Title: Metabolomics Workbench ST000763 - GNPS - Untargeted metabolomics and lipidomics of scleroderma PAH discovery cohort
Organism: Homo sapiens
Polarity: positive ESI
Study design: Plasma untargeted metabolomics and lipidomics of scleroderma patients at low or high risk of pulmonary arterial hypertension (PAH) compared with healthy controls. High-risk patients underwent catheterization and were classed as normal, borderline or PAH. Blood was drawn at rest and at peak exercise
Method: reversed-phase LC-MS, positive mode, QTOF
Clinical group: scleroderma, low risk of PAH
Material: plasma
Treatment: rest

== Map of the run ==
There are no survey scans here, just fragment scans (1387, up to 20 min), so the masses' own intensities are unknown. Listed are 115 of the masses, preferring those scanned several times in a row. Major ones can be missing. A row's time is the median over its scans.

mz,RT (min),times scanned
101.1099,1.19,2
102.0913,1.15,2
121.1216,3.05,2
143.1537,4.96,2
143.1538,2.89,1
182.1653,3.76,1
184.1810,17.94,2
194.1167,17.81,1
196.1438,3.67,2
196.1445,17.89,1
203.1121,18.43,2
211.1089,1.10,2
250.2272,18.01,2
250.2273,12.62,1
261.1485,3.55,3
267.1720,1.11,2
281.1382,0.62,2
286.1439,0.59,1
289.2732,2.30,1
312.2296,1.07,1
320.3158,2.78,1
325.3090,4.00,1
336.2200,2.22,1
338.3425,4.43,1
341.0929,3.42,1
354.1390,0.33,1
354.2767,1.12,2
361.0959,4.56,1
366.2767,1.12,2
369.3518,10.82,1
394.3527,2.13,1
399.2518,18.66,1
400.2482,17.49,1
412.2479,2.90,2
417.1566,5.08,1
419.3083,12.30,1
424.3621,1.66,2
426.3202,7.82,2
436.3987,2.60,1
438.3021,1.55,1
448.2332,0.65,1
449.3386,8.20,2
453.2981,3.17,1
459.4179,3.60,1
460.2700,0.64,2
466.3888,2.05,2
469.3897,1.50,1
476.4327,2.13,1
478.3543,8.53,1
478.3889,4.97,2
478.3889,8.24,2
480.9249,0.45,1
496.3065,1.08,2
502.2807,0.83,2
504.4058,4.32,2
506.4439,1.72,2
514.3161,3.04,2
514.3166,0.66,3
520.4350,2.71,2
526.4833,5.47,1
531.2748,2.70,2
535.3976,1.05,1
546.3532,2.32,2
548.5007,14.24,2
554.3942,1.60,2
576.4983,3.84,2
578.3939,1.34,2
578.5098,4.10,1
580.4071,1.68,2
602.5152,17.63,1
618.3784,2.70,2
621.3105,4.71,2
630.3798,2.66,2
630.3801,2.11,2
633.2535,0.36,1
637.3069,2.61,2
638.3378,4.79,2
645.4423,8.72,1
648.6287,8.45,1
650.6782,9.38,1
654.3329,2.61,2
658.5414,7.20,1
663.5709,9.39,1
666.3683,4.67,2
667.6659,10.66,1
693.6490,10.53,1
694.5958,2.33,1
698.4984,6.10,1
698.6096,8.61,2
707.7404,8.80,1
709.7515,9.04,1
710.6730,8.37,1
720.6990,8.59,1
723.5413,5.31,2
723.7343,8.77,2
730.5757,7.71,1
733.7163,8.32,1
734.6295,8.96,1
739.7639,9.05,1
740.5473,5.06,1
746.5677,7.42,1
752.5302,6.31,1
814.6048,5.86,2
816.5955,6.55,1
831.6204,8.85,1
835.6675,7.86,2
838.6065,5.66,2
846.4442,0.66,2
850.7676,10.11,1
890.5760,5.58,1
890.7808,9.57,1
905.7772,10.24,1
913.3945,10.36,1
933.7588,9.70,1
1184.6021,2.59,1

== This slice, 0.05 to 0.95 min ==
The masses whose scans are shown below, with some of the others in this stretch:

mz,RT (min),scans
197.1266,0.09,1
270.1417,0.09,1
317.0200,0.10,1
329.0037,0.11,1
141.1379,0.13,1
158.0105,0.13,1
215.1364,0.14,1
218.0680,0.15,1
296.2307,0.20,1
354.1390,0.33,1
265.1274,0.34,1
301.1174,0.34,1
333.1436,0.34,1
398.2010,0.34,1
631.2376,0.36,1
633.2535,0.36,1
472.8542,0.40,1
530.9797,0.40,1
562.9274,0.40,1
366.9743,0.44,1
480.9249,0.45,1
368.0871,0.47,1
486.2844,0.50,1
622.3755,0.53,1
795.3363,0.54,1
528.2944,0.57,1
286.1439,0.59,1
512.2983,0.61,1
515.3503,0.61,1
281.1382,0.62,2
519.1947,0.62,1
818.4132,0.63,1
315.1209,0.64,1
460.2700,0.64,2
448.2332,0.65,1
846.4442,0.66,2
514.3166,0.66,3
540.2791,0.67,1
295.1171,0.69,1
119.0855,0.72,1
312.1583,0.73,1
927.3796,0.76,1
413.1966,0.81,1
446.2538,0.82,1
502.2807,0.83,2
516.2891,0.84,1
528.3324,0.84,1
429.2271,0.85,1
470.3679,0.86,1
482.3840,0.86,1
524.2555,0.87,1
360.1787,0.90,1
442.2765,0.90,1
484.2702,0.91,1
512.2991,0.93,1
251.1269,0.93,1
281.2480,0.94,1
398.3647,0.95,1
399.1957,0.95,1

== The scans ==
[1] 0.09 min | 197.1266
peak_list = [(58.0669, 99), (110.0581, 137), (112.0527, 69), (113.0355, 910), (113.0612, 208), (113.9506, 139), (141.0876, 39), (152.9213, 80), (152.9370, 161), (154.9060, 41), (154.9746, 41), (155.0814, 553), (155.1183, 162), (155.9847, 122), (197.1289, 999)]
C10H17N2O2+; most likely C10H16N2O2 as [M+H]+. No structure assigned.
Assigned peaks: 113.0355 C4H5N2O2+ loss of C6H12; 155.0814 C7H11N2O2+ loss of C3H6; 155.1183 C8H15N2O+ loss of C2H2O; 197.1289 precursor

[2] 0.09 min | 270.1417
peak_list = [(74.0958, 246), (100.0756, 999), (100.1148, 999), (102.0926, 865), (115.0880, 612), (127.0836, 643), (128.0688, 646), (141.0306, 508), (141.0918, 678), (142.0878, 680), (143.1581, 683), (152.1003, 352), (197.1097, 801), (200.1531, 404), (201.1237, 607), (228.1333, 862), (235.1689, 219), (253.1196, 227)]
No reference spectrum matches. No confident formula. By mass alone: 141.0918 C8H13O2+, 74.0958 C4H12N+.

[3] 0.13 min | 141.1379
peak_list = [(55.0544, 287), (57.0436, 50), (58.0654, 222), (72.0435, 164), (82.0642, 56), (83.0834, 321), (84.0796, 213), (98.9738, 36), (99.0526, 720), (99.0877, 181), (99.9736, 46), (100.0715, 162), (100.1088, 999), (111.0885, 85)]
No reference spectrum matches. No confident formula. By mass alone: 58.0654 C3H8N+, 55.0544 C4H7+.

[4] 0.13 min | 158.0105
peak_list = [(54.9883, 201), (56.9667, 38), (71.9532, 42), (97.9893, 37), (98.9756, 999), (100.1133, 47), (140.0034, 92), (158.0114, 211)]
Reads as inorganic or metal-containing ion.

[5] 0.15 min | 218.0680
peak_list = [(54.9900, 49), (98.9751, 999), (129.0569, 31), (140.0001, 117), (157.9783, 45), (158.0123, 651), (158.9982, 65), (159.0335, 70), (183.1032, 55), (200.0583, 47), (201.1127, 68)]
Likely calcium adduct ion: CaC7H16NO4+.

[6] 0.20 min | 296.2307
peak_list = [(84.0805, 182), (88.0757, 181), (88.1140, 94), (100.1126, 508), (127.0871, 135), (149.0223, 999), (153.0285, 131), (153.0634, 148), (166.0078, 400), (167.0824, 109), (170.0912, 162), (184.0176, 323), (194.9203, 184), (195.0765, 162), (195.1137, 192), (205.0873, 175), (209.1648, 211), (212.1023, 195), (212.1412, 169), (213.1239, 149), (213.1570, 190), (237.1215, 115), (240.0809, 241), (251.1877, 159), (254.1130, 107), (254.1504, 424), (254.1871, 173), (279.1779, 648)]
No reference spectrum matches. No confident formula. By mass alone: 100.1126 C6H14N+, 88.0757 C4H10NO+, 84.0805 C5H10N+. Commonly read as 84.0805 (lysine or pipecolate immonium), though other structures fit.

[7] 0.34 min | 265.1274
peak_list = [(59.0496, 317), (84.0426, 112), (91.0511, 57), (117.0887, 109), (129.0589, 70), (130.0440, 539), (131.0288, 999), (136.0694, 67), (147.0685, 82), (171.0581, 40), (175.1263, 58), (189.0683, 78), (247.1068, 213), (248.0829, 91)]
Tentative composition C11H21O7+. Another ion of the same compound would help confirm this. Much of the strong signal is not assigned to this ion.

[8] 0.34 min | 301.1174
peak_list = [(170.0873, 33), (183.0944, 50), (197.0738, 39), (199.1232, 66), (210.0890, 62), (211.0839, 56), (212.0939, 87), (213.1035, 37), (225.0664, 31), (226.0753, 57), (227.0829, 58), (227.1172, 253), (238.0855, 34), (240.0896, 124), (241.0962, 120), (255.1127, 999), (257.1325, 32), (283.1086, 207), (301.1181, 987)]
C16H17N2O4+; most likely C16H16N2O4 as [M+H]+. No structure assigned.
Assigned peaks: 199.1232 C13H15N2+; 227.0829 C13H11N2O2+ loss of C3H6O2; 227.1172 C14H15N2O+ loss of C2H2O3; 240.0896 C14H12N2O2+•; 241.0962 C14H13N2O2+ loss of C2H4O2; 255.1127 C15H15N2O2+ loss of CH2O2; 283.1086 C16H15N2O3+ loss of H2O; 301.1181 precursor

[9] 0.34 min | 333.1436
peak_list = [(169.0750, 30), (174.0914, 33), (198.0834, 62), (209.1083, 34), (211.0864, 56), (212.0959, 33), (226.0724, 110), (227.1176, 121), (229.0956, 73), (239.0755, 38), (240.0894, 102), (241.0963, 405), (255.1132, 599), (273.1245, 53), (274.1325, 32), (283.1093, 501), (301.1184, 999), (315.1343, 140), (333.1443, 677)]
C17H21N2O5+; most likely C17H20N2O5 as [M+H]+. No structure assigned.
Assigned peaks: 211.0864 C13H11N2O+; 226.0724 C10H12NO5+; 227.1176 C14H15N2O+; 240.0894 C14H12N2O2+•; 241.0963 C14H13N2O2+ loss of C3H8O3; 255.1132 C15H15N2O2+ loss of C2H6O3; 273.1245 C15H17N2O3+ loss of C2H4O2; 283.1093 C16H15N2O3+; 301.1184 C16H17N2O4+ loss of CH4O; 315.1343 C17H19N2O4+ loss of H2O; 333.1443 precursor

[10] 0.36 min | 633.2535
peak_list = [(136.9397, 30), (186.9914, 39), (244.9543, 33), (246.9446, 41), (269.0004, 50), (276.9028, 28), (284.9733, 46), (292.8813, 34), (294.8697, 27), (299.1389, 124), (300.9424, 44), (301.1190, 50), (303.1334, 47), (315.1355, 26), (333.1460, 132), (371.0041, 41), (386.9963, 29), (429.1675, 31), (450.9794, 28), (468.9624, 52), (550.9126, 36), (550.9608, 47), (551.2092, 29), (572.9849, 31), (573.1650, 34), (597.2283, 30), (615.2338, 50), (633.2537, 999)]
Tentative composition C33H37N4O9+. This spectrum alone may not be enough to confirm it.

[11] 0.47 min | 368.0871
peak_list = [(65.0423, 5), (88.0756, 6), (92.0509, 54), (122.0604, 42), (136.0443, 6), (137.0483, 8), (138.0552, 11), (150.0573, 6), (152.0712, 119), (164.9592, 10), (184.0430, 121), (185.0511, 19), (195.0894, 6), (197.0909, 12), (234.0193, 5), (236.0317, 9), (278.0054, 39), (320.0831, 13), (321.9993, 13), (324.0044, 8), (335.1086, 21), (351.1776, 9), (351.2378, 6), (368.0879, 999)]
Putatively Pantoprazole sulfide (C16H15F2N3O3S, [M+H]+): COc1ccnc(CSc2nc3cc(OC(F)F)ccc3[nH]2)c1OC.
Assigned peaks: 92.0509 C3H7FNO+; 185.0511 C11H6FN2+; 320.0831 C15H12F2N3O3+ loss of CH4S; 335.1086 C16H15F2N3O3+•; 368.0879 precursor

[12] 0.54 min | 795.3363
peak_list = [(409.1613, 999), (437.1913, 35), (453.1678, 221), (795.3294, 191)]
The ion is C44H52NaO12+.

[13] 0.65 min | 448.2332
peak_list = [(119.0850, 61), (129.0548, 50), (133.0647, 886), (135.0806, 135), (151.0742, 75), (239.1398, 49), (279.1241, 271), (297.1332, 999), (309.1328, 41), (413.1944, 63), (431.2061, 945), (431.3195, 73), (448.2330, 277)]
C24H34NO7+; most likely C24H30O7 as [M+NH4]+. No structure assigned.
Assigned peaks: 119.0850 C9H11+; 129.0548 C6H9O3+; 133.0647 C9H9O+; 135.0806 C9H11O+; 279.1241 C15H19O5+; 297.1332 C15H21O6+; 309.1328 C16H21O6+; 413.1944 C24H29O6+ loss of H2O + NH3; 431.2061 C24H31O7+ loss of NH3; 448.2330 precursor

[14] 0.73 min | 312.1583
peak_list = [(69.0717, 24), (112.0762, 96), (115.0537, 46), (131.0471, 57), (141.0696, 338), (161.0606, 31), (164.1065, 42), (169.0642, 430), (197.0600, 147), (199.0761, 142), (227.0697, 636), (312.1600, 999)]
Likely Piperettine, O=C(C=CC=CC=Cc1ccc2c(c1)OCO2)N1CCCCC1 (C19H21NO3, [M+H]+). Class: Benzodioxoles.
Candidates for C19H21NO3 [M+H]+, with the chance of each: Piperettine, O=C(C=CC=CC=Cc1ccc2c(c1)OCO2)N1CCCCC1 (0.71); something else (0.29)
Assigned peaks: 112.0762 C6H10NO+ (piece *C(=O)N1CCCCC1); 115.0537 C9H7+; 141.0696 C11H9+; 161.0606 C10H9O2+; 164.1065 C10H14NO+ (piece *C=CC=CC(=O)N1CCCCC1); 169.0642 C12H9O+; 197.0600 C13H9O2+; 199.0761 C13H11O2+ (piece *C=CC=CC=Cc1ccc2c(c1)OCO2); 227.0697 C14H11O3+ (piece *C(=O)C=CC=CC=Cc1ccc2c(c1)OCO2); 312.1600 precursor

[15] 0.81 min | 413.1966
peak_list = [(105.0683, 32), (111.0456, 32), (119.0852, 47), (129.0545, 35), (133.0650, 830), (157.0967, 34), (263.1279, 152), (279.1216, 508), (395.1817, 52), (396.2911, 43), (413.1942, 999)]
C24H29O6+; most likely C24H28O6 as [M+H]+. No structure assigned.
Assigned peaks: 119.0852 C9H11+; 129.0545 C6H9O3+; 133.0650 C9H9O+; 263.1279 C15H19O4+; 279.1216 C15H19O5+; 413.1942 precursor

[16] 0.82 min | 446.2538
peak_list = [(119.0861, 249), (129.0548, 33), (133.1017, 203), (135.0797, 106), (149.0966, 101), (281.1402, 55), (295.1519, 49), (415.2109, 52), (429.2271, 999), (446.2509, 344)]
Tentative composition C25H36NO6+. Another ion of the same compound would help confirm this.
Assigned peaks: 119.0861 C9H11+; 133.1017 C10H13+; 135.0797 C9H11O+; 149.0966 C10H13O+; 281.1402 C15H21O5+; 415.2109 C24H31O6+ loss of CH5N; 429.2271 C25H33O6+ loss of NH3; 446.2509 precursor

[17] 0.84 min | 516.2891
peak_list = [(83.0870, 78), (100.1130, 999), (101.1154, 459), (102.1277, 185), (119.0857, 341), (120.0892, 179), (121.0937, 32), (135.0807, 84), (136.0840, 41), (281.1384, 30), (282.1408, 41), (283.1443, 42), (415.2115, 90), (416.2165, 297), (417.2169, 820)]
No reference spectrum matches. No confident formula. By mass alone: 135.0807 C9H11O+, 119.0857 C9H11+, 102.1277 C6H16N+, 100.1130 C6H14N+.

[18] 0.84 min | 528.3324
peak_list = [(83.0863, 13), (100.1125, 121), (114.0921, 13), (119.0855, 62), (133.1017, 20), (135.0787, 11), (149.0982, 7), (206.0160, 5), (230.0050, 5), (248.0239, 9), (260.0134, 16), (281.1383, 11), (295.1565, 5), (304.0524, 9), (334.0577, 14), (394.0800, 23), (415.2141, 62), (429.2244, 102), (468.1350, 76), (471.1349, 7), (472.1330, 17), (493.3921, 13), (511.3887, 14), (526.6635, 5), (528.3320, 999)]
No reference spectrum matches. No confident formula. By mass alone: 133.1017 C10H13+, 119.0855 C9H11+, 114.0921 C6H12NO+, 100.1125 C6H14N+, 83.0863 C6H11+.

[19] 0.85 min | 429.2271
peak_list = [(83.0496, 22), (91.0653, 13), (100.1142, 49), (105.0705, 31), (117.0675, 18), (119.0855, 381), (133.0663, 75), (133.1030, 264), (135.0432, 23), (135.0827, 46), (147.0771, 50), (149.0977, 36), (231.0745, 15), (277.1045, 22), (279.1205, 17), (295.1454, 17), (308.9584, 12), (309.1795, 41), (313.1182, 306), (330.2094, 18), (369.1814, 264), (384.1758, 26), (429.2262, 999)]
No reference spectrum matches. No confident formula. By mass alone: 119.0855 C9H11+, 105.0705 C8H9+, 83.0496 C5H7O+.

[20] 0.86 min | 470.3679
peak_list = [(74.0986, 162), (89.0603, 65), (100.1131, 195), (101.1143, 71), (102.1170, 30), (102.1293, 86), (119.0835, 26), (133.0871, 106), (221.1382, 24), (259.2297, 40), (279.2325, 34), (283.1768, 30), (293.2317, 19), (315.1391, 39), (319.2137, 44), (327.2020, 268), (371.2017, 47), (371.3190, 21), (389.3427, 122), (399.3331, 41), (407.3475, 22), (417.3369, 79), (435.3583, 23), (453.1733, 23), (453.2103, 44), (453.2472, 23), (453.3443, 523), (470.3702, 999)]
Tentative composition C23H52NO8+.
Assigned peaks: 89.0603 C4H9O2+; 221.1382 C10H21O5+; 283.1768 C12H27O7+; 327.2020 C14H31O8+; 453.3443 C23H49O8+ loss of NH3; 470.3702 precursor

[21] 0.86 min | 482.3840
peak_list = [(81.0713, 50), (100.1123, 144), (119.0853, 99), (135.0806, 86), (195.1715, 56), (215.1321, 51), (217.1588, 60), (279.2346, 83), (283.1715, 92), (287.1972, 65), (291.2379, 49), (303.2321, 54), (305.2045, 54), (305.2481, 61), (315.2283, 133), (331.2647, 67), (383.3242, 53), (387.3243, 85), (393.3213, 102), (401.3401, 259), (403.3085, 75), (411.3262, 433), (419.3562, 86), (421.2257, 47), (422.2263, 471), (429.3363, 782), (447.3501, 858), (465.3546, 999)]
Tentative composition C28H52NO5+. Another ion of the same compound would help confirm this.

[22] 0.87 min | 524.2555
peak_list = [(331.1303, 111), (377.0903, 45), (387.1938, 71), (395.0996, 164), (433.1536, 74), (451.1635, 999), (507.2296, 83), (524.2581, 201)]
Precursor ion composition C25H31FN9O3+; no structure assigned.
Assigned peaks: 395.0996 C17H12FN8O3+; 451.1635 C21H20FN8O3+ loss of C4H11N; 507.2296 C25H28FN8O3+ loss of NH3; 524.2581 precursor

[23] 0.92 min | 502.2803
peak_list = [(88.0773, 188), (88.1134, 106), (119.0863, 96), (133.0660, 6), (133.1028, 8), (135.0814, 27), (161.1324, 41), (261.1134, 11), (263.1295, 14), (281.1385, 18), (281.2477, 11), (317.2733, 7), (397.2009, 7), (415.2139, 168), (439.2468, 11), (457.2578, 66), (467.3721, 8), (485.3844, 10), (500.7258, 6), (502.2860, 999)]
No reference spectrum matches. No confident formula. Mass differences fit CH3NO to 457.2578. By mass alone: 161.1324 C12H17+, 135.0814 C9H11O+, 119.0863 C9H11+.

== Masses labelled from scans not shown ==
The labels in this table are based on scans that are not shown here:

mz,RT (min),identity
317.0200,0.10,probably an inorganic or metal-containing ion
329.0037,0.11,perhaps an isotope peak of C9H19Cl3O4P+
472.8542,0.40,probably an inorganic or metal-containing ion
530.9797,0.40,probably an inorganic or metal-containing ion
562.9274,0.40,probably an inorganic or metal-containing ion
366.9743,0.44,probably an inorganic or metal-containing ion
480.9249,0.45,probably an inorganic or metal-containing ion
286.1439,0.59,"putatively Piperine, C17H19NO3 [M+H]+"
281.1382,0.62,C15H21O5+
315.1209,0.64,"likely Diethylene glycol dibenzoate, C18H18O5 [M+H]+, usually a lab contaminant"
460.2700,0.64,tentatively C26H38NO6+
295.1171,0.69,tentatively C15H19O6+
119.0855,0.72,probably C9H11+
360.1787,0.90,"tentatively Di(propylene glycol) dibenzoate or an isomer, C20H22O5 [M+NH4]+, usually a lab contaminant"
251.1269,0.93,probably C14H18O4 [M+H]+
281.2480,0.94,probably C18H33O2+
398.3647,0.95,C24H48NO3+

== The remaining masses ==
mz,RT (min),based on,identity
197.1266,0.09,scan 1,probably C10H16N2O2 [M+H]+
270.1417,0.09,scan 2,unknown
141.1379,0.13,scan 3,unknown
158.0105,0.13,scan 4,probably an inorganic or metal-containing ion
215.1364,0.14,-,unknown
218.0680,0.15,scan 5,probably a calcium adduct ion
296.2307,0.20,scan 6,unknown
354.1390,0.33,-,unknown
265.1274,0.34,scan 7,tentatively C11H21O7+ (the spectrum may be mixed)
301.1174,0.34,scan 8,probably C16H16N2O4 [M+H]+
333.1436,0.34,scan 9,probably C17H20N2O5 [M+H]+
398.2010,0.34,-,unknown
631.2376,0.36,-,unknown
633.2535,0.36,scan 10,tentatively C33H37N4O9+
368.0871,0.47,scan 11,"putatively Pantoprazole sulfide, C16H15F2N3O3S [M+H]+"
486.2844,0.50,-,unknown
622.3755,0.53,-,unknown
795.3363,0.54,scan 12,C44H52NaO12+
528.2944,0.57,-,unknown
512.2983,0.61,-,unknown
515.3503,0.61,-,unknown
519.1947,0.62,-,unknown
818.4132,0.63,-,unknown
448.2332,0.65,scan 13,probably C24H30O7 [M+NH4]+
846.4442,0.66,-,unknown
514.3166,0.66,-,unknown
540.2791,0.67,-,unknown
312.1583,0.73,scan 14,"likely Piperettine, C19H21NO3 [M+H]+"
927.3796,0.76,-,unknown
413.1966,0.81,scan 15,probably C24H28O6 [M+H]+
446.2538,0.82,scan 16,tentatively C25H36NO6+
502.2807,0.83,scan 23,unknown
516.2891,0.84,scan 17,unknown
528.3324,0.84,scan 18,unknown
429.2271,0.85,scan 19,unknown
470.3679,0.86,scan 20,tentatively C23H52NO8+
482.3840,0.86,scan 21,tentatively C28H52NO5+
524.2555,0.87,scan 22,C25H31FN9O3+
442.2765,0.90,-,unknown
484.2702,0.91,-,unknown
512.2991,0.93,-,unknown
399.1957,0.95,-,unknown